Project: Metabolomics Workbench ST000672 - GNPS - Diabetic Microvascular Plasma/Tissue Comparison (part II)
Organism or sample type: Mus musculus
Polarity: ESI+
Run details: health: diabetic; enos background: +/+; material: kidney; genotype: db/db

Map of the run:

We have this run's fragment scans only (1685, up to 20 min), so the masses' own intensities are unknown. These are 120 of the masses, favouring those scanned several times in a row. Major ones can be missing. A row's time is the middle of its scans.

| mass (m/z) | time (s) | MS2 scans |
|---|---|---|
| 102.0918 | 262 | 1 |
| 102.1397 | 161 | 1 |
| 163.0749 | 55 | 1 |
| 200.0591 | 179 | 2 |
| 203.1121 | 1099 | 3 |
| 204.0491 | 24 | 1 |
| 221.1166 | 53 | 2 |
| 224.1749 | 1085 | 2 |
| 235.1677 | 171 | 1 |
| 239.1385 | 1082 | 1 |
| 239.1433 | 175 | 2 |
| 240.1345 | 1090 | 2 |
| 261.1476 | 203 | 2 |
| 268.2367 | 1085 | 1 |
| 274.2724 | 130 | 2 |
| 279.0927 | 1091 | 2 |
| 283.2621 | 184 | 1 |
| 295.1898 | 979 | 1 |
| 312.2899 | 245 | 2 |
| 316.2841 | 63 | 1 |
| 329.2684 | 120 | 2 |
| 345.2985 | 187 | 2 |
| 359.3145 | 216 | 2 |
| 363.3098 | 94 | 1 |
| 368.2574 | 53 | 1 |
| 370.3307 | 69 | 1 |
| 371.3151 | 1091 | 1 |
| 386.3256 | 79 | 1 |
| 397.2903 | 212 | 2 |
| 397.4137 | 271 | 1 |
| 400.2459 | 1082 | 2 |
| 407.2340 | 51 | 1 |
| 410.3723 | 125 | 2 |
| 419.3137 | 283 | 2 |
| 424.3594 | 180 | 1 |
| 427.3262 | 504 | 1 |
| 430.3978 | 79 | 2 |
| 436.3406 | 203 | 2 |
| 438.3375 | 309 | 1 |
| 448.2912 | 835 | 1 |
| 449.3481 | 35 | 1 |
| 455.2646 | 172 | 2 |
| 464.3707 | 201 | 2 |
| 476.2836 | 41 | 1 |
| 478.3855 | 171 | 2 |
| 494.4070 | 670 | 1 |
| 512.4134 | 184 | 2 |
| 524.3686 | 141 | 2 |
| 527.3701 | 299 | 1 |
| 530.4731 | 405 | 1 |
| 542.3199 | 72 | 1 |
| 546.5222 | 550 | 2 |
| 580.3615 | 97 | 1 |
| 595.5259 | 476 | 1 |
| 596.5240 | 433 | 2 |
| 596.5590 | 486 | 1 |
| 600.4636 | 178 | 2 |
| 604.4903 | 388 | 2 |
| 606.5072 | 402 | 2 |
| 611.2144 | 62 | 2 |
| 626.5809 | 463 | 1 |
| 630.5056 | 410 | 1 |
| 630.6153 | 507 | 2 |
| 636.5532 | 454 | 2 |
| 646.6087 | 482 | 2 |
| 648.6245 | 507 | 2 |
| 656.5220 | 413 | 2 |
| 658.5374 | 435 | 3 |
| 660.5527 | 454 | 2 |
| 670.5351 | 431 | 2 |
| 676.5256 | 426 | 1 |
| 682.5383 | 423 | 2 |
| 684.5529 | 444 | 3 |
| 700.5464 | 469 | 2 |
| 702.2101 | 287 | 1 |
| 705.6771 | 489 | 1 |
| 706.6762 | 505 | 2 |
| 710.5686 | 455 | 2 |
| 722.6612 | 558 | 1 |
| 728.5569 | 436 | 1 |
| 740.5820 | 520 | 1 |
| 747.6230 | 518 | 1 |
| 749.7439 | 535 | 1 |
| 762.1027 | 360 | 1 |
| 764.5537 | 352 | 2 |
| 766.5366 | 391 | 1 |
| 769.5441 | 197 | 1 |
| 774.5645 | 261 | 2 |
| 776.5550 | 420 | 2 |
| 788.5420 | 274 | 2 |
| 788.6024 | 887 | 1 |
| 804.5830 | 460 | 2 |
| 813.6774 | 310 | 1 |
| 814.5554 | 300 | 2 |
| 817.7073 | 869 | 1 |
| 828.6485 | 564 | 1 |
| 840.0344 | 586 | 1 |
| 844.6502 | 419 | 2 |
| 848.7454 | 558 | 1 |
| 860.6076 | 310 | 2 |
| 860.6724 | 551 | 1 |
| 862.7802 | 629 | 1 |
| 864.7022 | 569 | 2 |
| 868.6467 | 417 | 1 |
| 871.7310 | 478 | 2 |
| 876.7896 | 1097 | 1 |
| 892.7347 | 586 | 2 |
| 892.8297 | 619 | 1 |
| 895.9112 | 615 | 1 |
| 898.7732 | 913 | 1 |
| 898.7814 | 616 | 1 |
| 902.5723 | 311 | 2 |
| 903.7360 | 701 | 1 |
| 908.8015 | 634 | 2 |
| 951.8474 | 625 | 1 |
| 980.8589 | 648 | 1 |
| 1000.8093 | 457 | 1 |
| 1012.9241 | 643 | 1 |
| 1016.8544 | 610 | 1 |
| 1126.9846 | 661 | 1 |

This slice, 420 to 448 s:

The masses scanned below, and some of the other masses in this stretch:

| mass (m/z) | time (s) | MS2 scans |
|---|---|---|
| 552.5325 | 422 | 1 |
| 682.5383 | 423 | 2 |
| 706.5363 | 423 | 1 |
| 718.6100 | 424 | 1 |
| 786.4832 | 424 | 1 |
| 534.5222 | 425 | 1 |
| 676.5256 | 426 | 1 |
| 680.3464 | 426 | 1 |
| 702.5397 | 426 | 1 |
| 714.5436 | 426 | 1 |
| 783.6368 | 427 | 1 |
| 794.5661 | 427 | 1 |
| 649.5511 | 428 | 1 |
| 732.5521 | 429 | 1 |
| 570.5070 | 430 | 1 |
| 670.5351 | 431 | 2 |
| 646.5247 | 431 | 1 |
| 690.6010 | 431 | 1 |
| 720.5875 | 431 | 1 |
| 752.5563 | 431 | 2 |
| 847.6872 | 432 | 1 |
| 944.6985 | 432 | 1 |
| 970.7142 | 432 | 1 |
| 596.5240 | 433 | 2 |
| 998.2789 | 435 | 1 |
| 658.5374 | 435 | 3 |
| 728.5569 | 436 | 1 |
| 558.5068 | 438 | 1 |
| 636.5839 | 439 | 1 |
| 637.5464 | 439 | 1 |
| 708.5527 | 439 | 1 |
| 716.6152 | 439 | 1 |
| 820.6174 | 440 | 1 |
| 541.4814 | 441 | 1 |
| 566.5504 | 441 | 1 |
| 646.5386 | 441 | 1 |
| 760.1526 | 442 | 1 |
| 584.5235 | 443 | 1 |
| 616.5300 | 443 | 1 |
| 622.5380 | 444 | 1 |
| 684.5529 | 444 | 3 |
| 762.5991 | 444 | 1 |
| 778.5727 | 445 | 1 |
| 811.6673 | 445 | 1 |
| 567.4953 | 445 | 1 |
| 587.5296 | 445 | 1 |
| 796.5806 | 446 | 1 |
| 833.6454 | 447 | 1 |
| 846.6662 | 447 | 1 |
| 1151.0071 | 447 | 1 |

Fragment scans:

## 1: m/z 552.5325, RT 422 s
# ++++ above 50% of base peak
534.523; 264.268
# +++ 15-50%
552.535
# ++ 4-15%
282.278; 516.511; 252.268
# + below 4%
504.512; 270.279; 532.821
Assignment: [M+H]+ of Cer 18:1;O2/17:0, C35H69NO3 (rule-based lipid annotation).
Peak formulas, by exact mass:
  552.535 = C35H70NO3+ precursor
  534.523 = C35H68NO2+ (loss of H2O)
  516.511 = C35H66NO+ (loss of 2 H2O)
  282.278 = C18H36NO+
  264.268 = C18H34N+
  252.268 = C17H34N+

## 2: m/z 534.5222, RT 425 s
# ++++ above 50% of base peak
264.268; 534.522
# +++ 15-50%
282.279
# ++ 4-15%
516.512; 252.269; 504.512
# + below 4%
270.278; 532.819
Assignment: Comes out with scan 1, and together they fit one molecule, C35H69NO3, as [M+H]+ there and [M+H-H2O]+ here. The ion is then C35H68NO2+.
Peak formulas, by exact mass:
  534.522 = C35H68NO2+ precursor
  516.512 = C35H66NO+ (loss of H2O)
  504.512 = C34H66NO+ (loss of CH2O)
  282.279 = C18H36NO+
  264.268 = C18H34N+
  252.269 = C17H34N+

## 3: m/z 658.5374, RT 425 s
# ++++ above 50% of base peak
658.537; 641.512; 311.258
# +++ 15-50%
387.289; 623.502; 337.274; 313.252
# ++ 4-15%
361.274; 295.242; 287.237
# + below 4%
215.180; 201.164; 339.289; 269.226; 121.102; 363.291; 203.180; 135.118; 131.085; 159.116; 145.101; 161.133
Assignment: DG 38:6, C41H68O5, [M+NH4]+; diacylglycerol by its class-specific fragments.
Peak formulas, by exact mass:
  658.537 = C41H72NO5+ precursor
  641.512 = C41H69O5+ (loss of NH3)
  623.502 = C41H67O4+ (loss of H2O + NH3)
  387.289 = C25H39O3+
  361.274 = C23H37O3+
  337.274 = C21H37O3+
  313.252 = C22H33O+
  311.258 = C19H35O3+
  295.242 = C22H31+
  287.237 = C20H31O+
  215.180 = C16H23+
  201.164 = C15H21+

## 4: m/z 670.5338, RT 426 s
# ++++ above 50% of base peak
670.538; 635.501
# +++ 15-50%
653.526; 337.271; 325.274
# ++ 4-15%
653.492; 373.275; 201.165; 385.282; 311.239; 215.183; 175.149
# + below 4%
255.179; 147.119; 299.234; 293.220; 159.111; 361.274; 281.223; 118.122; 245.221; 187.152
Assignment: diacylglycerol; DG 39:7; C42H68O5; [M+NH4]+.
Peak formulas, by exact mass:
  670.538 = C42H72NO5+ precursor
  635.501 = C42H67O4+ (loss of H2O + NH3)
  373.275 = C24H37O3+
  325.274 = C20H37O3+
  201.165 = C15H21+
  175.149 = C13H19+

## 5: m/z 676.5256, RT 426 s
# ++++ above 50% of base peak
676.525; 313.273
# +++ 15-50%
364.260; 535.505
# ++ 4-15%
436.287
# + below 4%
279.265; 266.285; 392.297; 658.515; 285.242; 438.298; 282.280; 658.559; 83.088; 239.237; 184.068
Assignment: A weak lead: PE O-32:1, C37H74NO7P, [M+H]+. (p = 0.62).
Peak formulas, by exact mass:
  676.525 = C37H75NO7P+ precursor
  364.260 = C18H39NO4P+
  313.273 = C19H37O3+
  266.285 = C18H36N+

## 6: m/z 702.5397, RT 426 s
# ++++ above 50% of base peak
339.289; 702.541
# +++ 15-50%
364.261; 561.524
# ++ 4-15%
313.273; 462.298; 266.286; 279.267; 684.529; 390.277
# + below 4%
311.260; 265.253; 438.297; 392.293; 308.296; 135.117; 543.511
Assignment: Likely formula C39H76NO7P ([M+H]+, ion C39H77NO7P+). (p = 1.00). Likely class: Glycerophospholipids.
Peak formulas, by exact mass:
  702.541 = C39H77NO7P+ precursor
  684.529 = C39H75NO6P+ (loss of H2O)
  561.524 = C37H69O3+ (loss of C2H8NO4P)
  462.298 = C23H45NO6P+
  390.277 = C20H41NO4P+
  339.289 = C21H39O3+
  313.273 = C19H37O3+
  279.267 = C19H35O+
  266.286 = C18H36N+

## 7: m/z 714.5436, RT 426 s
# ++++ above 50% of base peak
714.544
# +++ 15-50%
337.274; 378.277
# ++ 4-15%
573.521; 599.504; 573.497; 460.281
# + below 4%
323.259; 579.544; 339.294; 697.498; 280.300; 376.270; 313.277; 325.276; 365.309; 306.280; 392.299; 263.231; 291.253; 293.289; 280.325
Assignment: Best ion formula, uncertain: C40H77NO7P+.
Peak formulas, by exact mass:
  714.544 = C40H77NO7P+ precursor
  599.504 = C39H67O4+
  573.521 = C38H69O3+ (loss of C2H8NO4P)
  460.281 = C23H43NO6P+
  337.274 = C21H37O3+
  323.259 = C20H35O3+
  306.280 = C20H36NO+
  280.300 = C19H38N+

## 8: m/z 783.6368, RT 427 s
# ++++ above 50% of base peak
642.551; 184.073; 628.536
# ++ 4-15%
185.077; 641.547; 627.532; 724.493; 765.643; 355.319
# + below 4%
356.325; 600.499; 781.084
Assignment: sphingomyelin; SM 40:3;O2; C45H87N2O6P; [M+H]+. Sum composition; the individual chains are not resolved.
Peak formulas, by exact mass:
  355.319 = C22H43O3+
  184.073 = C5H15NO4P+

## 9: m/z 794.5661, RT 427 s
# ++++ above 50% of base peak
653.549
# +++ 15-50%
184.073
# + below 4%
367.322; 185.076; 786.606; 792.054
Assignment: Ion formula C45H81NO8P+; adduct and structure open.

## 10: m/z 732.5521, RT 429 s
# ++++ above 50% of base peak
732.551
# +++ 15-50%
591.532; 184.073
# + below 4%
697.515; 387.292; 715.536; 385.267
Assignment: Ion formula C40H79NO8P+; adduct and structure open. (p = 1.00). Likely class: Glycerophospholipids.
Peak formulas, by exact mass:
  732.551 = C40H79NO8P+ precursor
  697.515 = C40H74O7P+ (loss of H2O + NH3)
  591.532 = C38H71O4+ (loss of C2H8NO4P)
  184.073 = C5H15NO4P+

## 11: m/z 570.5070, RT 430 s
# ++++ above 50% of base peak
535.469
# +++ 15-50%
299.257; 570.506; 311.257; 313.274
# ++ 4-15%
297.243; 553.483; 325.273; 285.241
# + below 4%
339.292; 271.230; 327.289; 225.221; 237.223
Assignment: Level 3: DG 31:1 | C34H64O5 | [M+NH4]+.
Peak formulas, by exact mass:
  570.506 = C34H68NO5+ precursor
  553.483 = C34H65O5+ (loss of NH3)
  535.469 = C34H63O4+ (loss of H2O + NH3)
  325.273 = C20H37O3+
  313.274 = C19H37O3+
  311.257 = C19H35O3+
  299.257 = C18H35O3+
  297.243 = C18H33O3+
  285.241 = C17H33O3+

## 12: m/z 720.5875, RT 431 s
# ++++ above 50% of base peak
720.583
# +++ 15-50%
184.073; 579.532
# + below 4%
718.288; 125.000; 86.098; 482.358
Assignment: ether phosphatidylcholine; PC O-32:0; C40H82NO7P; [M+H]+.
Peak formulas, by exact mass:
  720.583 = C40H83NO7P+ precursor
  579.532 = C37H71O4+
  184.073 = C5H15NO4P+

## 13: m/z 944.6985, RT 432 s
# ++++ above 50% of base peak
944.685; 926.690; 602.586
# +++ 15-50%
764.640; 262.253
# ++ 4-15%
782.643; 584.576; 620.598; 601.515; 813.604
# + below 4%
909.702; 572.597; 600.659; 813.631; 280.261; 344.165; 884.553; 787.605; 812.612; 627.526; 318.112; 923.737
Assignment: A weak lead: Hex2Cer 40:2;O2, C52H97NO13, [M+H]+. (p = 0.60).
Peak formulas, by exact mass:
  926.690 = C52H96NO12+ (loss of H2O)
  813.604 = C46H85O11+ (loss of C6H13NO2)
  782.643 = C50H86O6+•
  764.640 = C46H86NO7+ (loss of C6H12O6)
  620.598 = C40H78NO3+
  602.586 = C40H76NO2+
  584.576 = C40H74NO+
  262.253 = C18H32N+

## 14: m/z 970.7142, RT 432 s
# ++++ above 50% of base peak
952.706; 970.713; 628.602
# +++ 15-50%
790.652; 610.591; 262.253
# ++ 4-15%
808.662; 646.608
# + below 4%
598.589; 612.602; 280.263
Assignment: Likely formula C54H99NO13 ([M+H]+, ion C54H100NO13+). (p = 0.97).
Peak formulas, by exact mass:
  970.713 = C54H100NO13+ precursor
  952.706 = C54H98NO12+ (loss of H2O)
  628.602 = C42H78NO2+
  610.591 = C42H76NO+
  262.253 = C18H32N+

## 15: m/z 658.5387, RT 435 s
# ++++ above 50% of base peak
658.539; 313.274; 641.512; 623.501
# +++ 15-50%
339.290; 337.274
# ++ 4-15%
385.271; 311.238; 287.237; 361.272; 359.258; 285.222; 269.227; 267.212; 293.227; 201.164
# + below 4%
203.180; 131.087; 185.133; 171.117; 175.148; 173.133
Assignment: [M+NH4]+ of DG 38:6, C41H68O5 (rule-based lipid annotation). Sum composition; the individual chains are not resolved.
Peak formulas, by exact mass:
  658.539 = C41H72NO5+ precursor
  641.512 = C41H69O5+ (loss of NH3)
  623.501 = C41H67O4+ (loss of H2O + NH3)
  385.271 = C25H37O3+
  361.272 = C23H37O3+
  359.258 = C23H35O3+
  339.290 = C21H39O3+
  337.274 = C21H37O3+
  313.274 = C19H37O3+
  311.238 = C22H31O+
  293.227 = C22H29+
  287.237 = C20H31O+
  285.222 = C20H29O+
  269.227 = C20H29+
  267.212 = C20H27+
  203.180 = C15H23+
  201.164 = C15H21+

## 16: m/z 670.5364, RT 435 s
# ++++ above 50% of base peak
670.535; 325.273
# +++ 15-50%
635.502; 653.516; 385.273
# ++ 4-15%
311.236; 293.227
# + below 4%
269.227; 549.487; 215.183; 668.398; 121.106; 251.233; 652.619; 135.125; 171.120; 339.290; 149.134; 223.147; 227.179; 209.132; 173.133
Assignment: [M+NH4]+ of DG 17:1_22:6, C42H68O5 (rule-based lipid annotation).
Peak formulas, by exact mass:
  670.535 = C42H72NO5+ precursor
  653.516 = C42H69O5+ (loss of NH3)
  635.502 = C42H67O4+ (loss of H2O + NH3)
  385.273 = C25H37O3+
  325.273 = C20H37O3+
  311.236 = C22H31O+
  293.227 = C22H29+

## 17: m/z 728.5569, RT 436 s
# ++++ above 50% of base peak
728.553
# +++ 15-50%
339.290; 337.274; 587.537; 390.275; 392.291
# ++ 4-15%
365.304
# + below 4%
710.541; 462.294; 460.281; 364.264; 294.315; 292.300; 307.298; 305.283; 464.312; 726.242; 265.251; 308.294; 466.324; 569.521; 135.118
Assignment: C41H78NO7P, [M+H]+: PE O-36:3 or an isomer (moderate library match).
Peak formulas, by exact mass:
  728.553 = C41H79NO7P+ precursor
  587.537 = C39H71O3+ (loss of C2H8NO4P)
  390.275 = C20H41NO4P+
  339.290 = C21H39O3+
  337.274 = C21H37O3+

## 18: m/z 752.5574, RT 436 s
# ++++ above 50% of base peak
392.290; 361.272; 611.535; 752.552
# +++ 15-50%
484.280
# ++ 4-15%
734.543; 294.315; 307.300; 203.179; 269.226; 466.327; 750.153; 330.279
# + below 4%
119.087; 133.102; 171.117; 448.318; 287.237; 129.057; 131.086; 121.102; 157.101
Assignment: Lipid PE O-38:5 (C43H78NO7P, [M+H]+), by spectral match. Only the total of carbons and double bonds is known.
Peak formulas, by exact mass:
  752.552 = C43H79NO7P+ precursor
  484.280 = C25H43NO6P+
  466.327 = C23H49NO6P+
  448.318 = C23H47NO5P+
  392.290 = C20H43NO4P+
  361.272 = C23H37O3+
  330.279 = C22H36NO+
  307.300 = C21H39O+
  294.315 = C20H40N+
  287.237 = C20H31O+
  269.226 = C20H29+
  203.179 = C15H23+
  171.117 = C13H15+
  157.101 = C12H13+
  133.102 = C10H13+
  131.086 = C10H11+
  121.102 = C9H13+
  119.087 = C9H11+

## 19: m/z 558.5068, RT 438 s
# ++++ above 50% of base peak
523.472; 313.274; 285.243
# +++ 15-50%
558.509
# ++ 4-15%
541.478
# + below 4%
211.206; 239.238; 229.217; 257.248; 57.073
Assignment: [M+NH4]+ of DG 14:0_16:0, C33H64O5 (rule-based lipid annotation).
Peak formulas, by exact mass:
  558.509 = C33H68NO5+ precursor
  523.472 = C33H63O4+ (loss of H2O + NH3)
  313.274 = C19H37O3+
  285.243 = C17H33O3+

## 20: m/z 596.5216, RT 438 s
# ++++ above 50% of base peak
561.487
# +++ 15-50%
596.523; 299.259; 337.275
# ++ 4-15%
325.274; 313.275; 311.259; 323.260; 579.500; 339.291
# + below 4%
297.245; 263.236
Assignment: Level 3: DG 15:0_18:2 | C36H66O5 | [M+NH4]+.
Peak formulas, by exact mass:
  596.523 = C36H70NO5+ precursor
  579.500 = C36H67O5+ (loss of NH3)
  561.487 = C36H65O4+ (loss of H2O + NH3)
  339.291 = C21H39O3+
  337.275 = C21H37O3+
  325.274 = C20H37O3+
  313.275 = C19H37O3+
  311.259 = C19H35O3+
  299.259 = C18H35O3+

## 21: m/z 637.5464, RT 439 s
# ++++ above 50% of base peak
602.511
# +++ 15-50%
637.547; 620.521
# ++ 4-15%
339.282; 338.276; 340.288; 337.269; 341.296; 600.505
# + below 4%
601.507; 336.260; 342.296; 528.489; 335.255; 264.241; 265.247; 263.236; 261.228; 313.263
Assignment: Best ion formula, uncertain: C38H73N2O5+. (p = 0.59).
Candidates for C38H69NO5 [M+NH4]+, with the chance of each:
  CCCCCC=CCC=CCCCCCCCC(=O)OC(CO)COC(=O)CCCCCCCC=CCCCCCCCN (in silico) (0.07)
  CCCCCC=CCC=CCCCCCCCC(=O)OC(CCCCCCCCC)CCCCCCCC(=O)NCC(=O)O (0.06)
  something else (0.87)
Peak formulas, by exact mass:
  637.547 = C38H73N2O5+ precursor
  602.511 = C38H68NO4+ (loss of H2O + NH3)
  341.296 = C23H37N2+
  337.269 = C16H37N2O5+

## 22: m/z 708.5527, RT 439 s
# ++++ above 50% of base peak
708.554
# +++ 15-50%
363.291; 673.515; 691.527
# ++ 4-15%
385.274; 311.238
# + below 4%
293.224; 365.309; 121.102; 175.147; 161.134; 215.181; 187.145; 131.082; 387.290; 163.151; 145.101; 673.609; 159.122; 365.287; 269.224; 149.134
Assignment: The fragments point to diacylglycerol: DG 20:3_22:6, C45H70O5, [M+NH4]+.
Peak formulas, by exact mass:
  708.554 = C45H74NO5+ precursor
  691.527 = C45H71O5+ (loss of NH3)
  673.515 = C45H69O4+ (loss of H2O + NH3)
  387.290 = C25H39O3+
  385.274 = C25H37O3+
  363.291 = C23H39O3+
  311.238 = C22H31O+
  175.147 = C13H19+
  121.102 = C9H13+

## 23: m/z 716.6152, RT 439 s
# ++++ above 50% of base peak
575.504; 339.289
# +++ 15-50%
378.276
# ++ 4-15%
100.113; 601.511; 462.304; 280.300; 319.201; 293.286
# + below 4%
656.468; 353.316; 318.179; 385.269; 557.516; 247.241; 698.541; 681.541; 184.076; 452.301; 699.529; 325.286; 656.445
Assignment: Best ion formula, uncertain: C45H82NO5+.
Peak formulas, by exact mass:
  575.504 = C37H67O4+ (loss of C8H15NO)
  378.276 = C23H38O4+•
  339.289 = C21H39O3+
  280.300 = C19H38N+

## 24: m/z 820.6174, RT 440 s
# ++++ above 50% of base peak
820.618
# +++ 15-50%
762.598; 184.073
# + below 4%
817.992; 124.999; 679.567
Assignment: Level 3: PC O-40:6 | C48H86NO7P | [M+H]+.
Peak formulas, by exact mass:
  820.618 = C48H87NO7P+ precursor
  184.073 = C5H15NO4P+

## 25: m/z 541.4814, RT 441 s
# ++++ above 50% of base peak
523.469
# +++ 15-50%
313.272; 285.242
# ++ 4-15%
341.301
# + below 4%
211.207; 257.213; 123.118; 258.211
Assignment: Appears at about the same time as scan 19, and together they fit one molecule, C33H64O5, as [M+NH4]+ there and [M+H]+ here. So this ion is probably C33H65O5+.
Peak formulas, by exact mass:
  523.469 = C33H63O4+ (loss of H2O)
  313.272 = C19H37O3+
  285.242 = C17H33O3+

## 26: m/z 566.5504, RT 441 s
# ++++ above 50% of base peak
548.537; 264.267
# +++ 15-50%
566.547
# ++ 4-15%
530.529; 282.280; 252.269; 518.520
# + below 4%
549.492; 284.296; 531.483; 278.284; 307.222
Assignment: Lipid: Cer 18:1;O2/18:0 (C36H71NO3, [M+H]+).
Peak formulas, by exact mass:
  566.547 = C36H72NO3+ precursor
  548.537 = C36H70NO2+ (loss of H2O)
  530.529 = C36H68NO+ (loss of 2 H2O)
  282.280 = C18H36NO+
  264.267 = C18H34N+
  252.269 = C17H34N+

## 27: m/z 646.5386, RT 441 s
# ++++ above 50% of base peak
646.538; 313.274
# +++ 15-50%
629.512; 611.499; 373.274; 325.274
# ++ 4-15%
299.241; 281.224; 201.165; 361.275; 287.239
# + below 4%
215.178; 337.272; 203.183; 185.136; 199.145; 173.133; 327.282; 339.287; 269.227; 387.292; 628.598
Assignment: Lipid: DG 16:0_21:5 (C40H68O5, [M+NH4]+).
Peak formulas, by exact mass:
  646.538 = C40H72NO5+ precursor
  629.512 = C40H69O5+ (loss of NH3)
  373.274 = C24H37O3+
  361.275 = C23H37O3+
  337.272 = C21H37O3+
  325.274 = C20H37O3+
  313.274 = C19H37O3+
  287.239 = C20H31O+
  201.165 = C15H21+

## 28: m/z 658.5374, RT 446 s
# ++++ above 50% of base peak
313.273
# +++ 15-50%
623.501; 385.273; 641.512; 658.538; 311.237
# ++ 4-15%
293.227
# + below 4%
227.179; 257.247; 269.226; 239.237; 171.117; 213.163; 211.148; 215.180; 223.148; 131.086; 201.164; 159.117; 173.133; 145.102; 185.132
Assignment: Fragments are those of a diacylglycerol. Mass fits DG 16:0_22:6, C41H68O5, as [M+NH4]+.
Peak formulas, by exact mass:
  658.538 = C41H72NO5+ precursor
  641.512 = C41H69O5+ (loss of NH3)
  623.501 = C41H67O4+ (loss of H2O + NH3)
  385.273 = C25H37O3+
  313.273 = C19H37O3+
  311.237 = C22H31O+
  293.227 = C22H29+

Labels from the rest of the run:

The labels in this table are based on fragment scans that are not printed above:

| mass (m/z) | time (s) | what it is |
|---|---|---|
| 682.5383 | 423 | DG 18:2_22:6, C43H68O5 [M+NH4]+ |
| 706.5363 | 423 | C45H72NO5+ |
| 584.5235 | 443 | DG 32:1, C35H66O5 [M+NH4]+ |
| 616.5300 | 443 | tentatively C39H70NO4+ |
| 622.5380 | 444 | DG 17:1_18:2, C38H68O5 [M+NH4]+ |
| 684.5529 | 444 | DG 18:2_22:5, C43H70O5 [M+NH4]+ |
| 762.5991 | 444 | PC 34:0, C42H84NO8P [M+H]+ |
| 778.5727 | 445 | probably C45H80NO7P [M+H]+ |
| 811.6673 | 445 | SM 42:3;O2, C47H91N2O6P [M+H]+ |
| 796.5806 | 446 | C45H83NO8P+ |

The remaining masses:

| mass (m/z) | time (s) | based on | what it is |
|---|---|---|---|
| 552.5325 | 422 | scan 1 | Cer 18:1;O2/17:0, C35H69NO3 [M+H]+ |
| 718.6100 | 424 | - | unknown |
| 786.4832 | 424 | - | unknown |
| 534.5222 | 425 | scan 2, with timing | probably [M+H-H2O]+ of the molecule that gives 552.5325 (Cer 18:1;O2/17:0) |
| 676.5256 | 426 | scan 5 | tentatively PE O-32:1, C37H74NO7P [M+H]+ |
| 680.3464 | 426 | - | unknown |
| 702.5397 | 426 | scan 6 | probably C39H76NO7P [M+H]+ |
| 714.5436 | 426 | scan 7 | tentatively C40H77NO7P+ |
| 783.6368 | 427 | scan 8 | SM 40:3;O2, C45H87N2O6P [M+H]+ |
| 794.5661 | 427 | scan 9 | probably C45H81NO8P+ |
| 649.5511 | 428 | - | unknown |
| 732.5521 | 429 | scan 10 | C40H79NO8P+ |
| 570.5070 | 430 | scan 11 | DG 31:1, C34H64O5 [M+NH4]+ |
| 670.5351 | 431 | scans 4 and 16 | DG 39:7, C42H68O5 [M+NH4]+ |
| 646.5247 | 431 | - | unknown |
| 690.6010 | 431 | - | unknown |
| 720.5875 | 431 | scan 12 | PC O-32:0, C40H82NO7P [M+H]+ |
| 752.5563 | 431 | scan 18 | putatively PE O-38:5, C43H78NO7P [M+H]+ |
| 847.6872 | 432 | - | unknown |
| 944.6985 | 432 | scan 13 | tentatively Hex2Cer 40:2;O2, C52H97NO13 [M+H]+ |
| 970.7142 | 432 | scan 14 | probably C54H99NO13 [M+H]+ |
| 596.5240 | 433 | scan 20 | DG 15:0_18:2, C36H66O5 [M+NH4]+ |
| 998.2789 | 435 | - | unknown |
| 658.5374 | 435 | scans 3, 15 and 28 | DG 38:6, C41H68O5 [M+NH4]+ |
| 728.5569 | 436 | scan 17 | tentatively PE O-36:3 or an isomer, C41H78NO7P [M+H]+ |
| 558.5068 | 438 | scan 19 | DG 14:0_16:0, C33H64O5 [M+NH4]+ |
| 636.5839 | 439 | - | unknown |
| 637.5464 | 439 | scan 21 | tentatively C38H73N2O5+ |
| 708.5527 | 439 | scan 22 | DG 20:3_22:6, C45H70O5 [M+NH4]+ |
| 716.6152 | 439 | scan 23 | tentatively C45H82NO5+ |
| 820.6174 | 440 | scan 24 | PC O-40:6, C48H86NO7P [M+H]+ |
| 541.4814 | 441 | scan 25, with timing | probably [M+H]+ of the molecule that gives 558.5068 (DG 14:0_16:0) |
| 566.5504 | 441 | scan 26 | Cer 18:1;O2/18:0, C36H71NO3 [M+H]+ |
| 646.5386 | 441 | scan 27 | DG 16:0_21:5, C40H68O5 [M+NH4]+ |
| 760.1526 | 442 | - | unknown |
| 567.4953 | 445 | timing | probably [M+H]+ of the molecule that gives 584.5235 (DG 32:1) |
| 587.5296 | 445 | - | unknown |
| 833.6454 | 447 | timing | probably [M+Na]+ of the molecule that gives 811.6673 (SM 42:3;O2) |
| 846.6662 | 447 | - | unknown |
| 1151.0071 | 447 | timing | probably [2M+NH4]+ of the molecule that gives 584.5235 (DG 32:1) |

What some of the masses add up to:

- At 422 s, 2 masses probably come from one molecule, Cer 18:1;O2/17:0 (C35H69NO3): 552.5325 [M+H]+ and 534.5222 [M+H-H2O]+.
- At 438 s, 2 masses probably come from one molecule, DG 14:0_16:0 (C33H64O5): 558.5068 [M+NH4]+ and 541.4814 [M+H]+.
- At 443 s, 3 masses probably come from one molecule, DG 32:1 (C35H66O5): 584.5235 [M+NH4]+, 567.4953 [M+H]+ and 1151.0071 [2M+NH4]+.
- At 445 s, 2 masses probably come from one molecule, SM 42:3;O2 (C47H91N2O6P): 811.6673 [M+H]+ and 833.6454 [M+Na]+.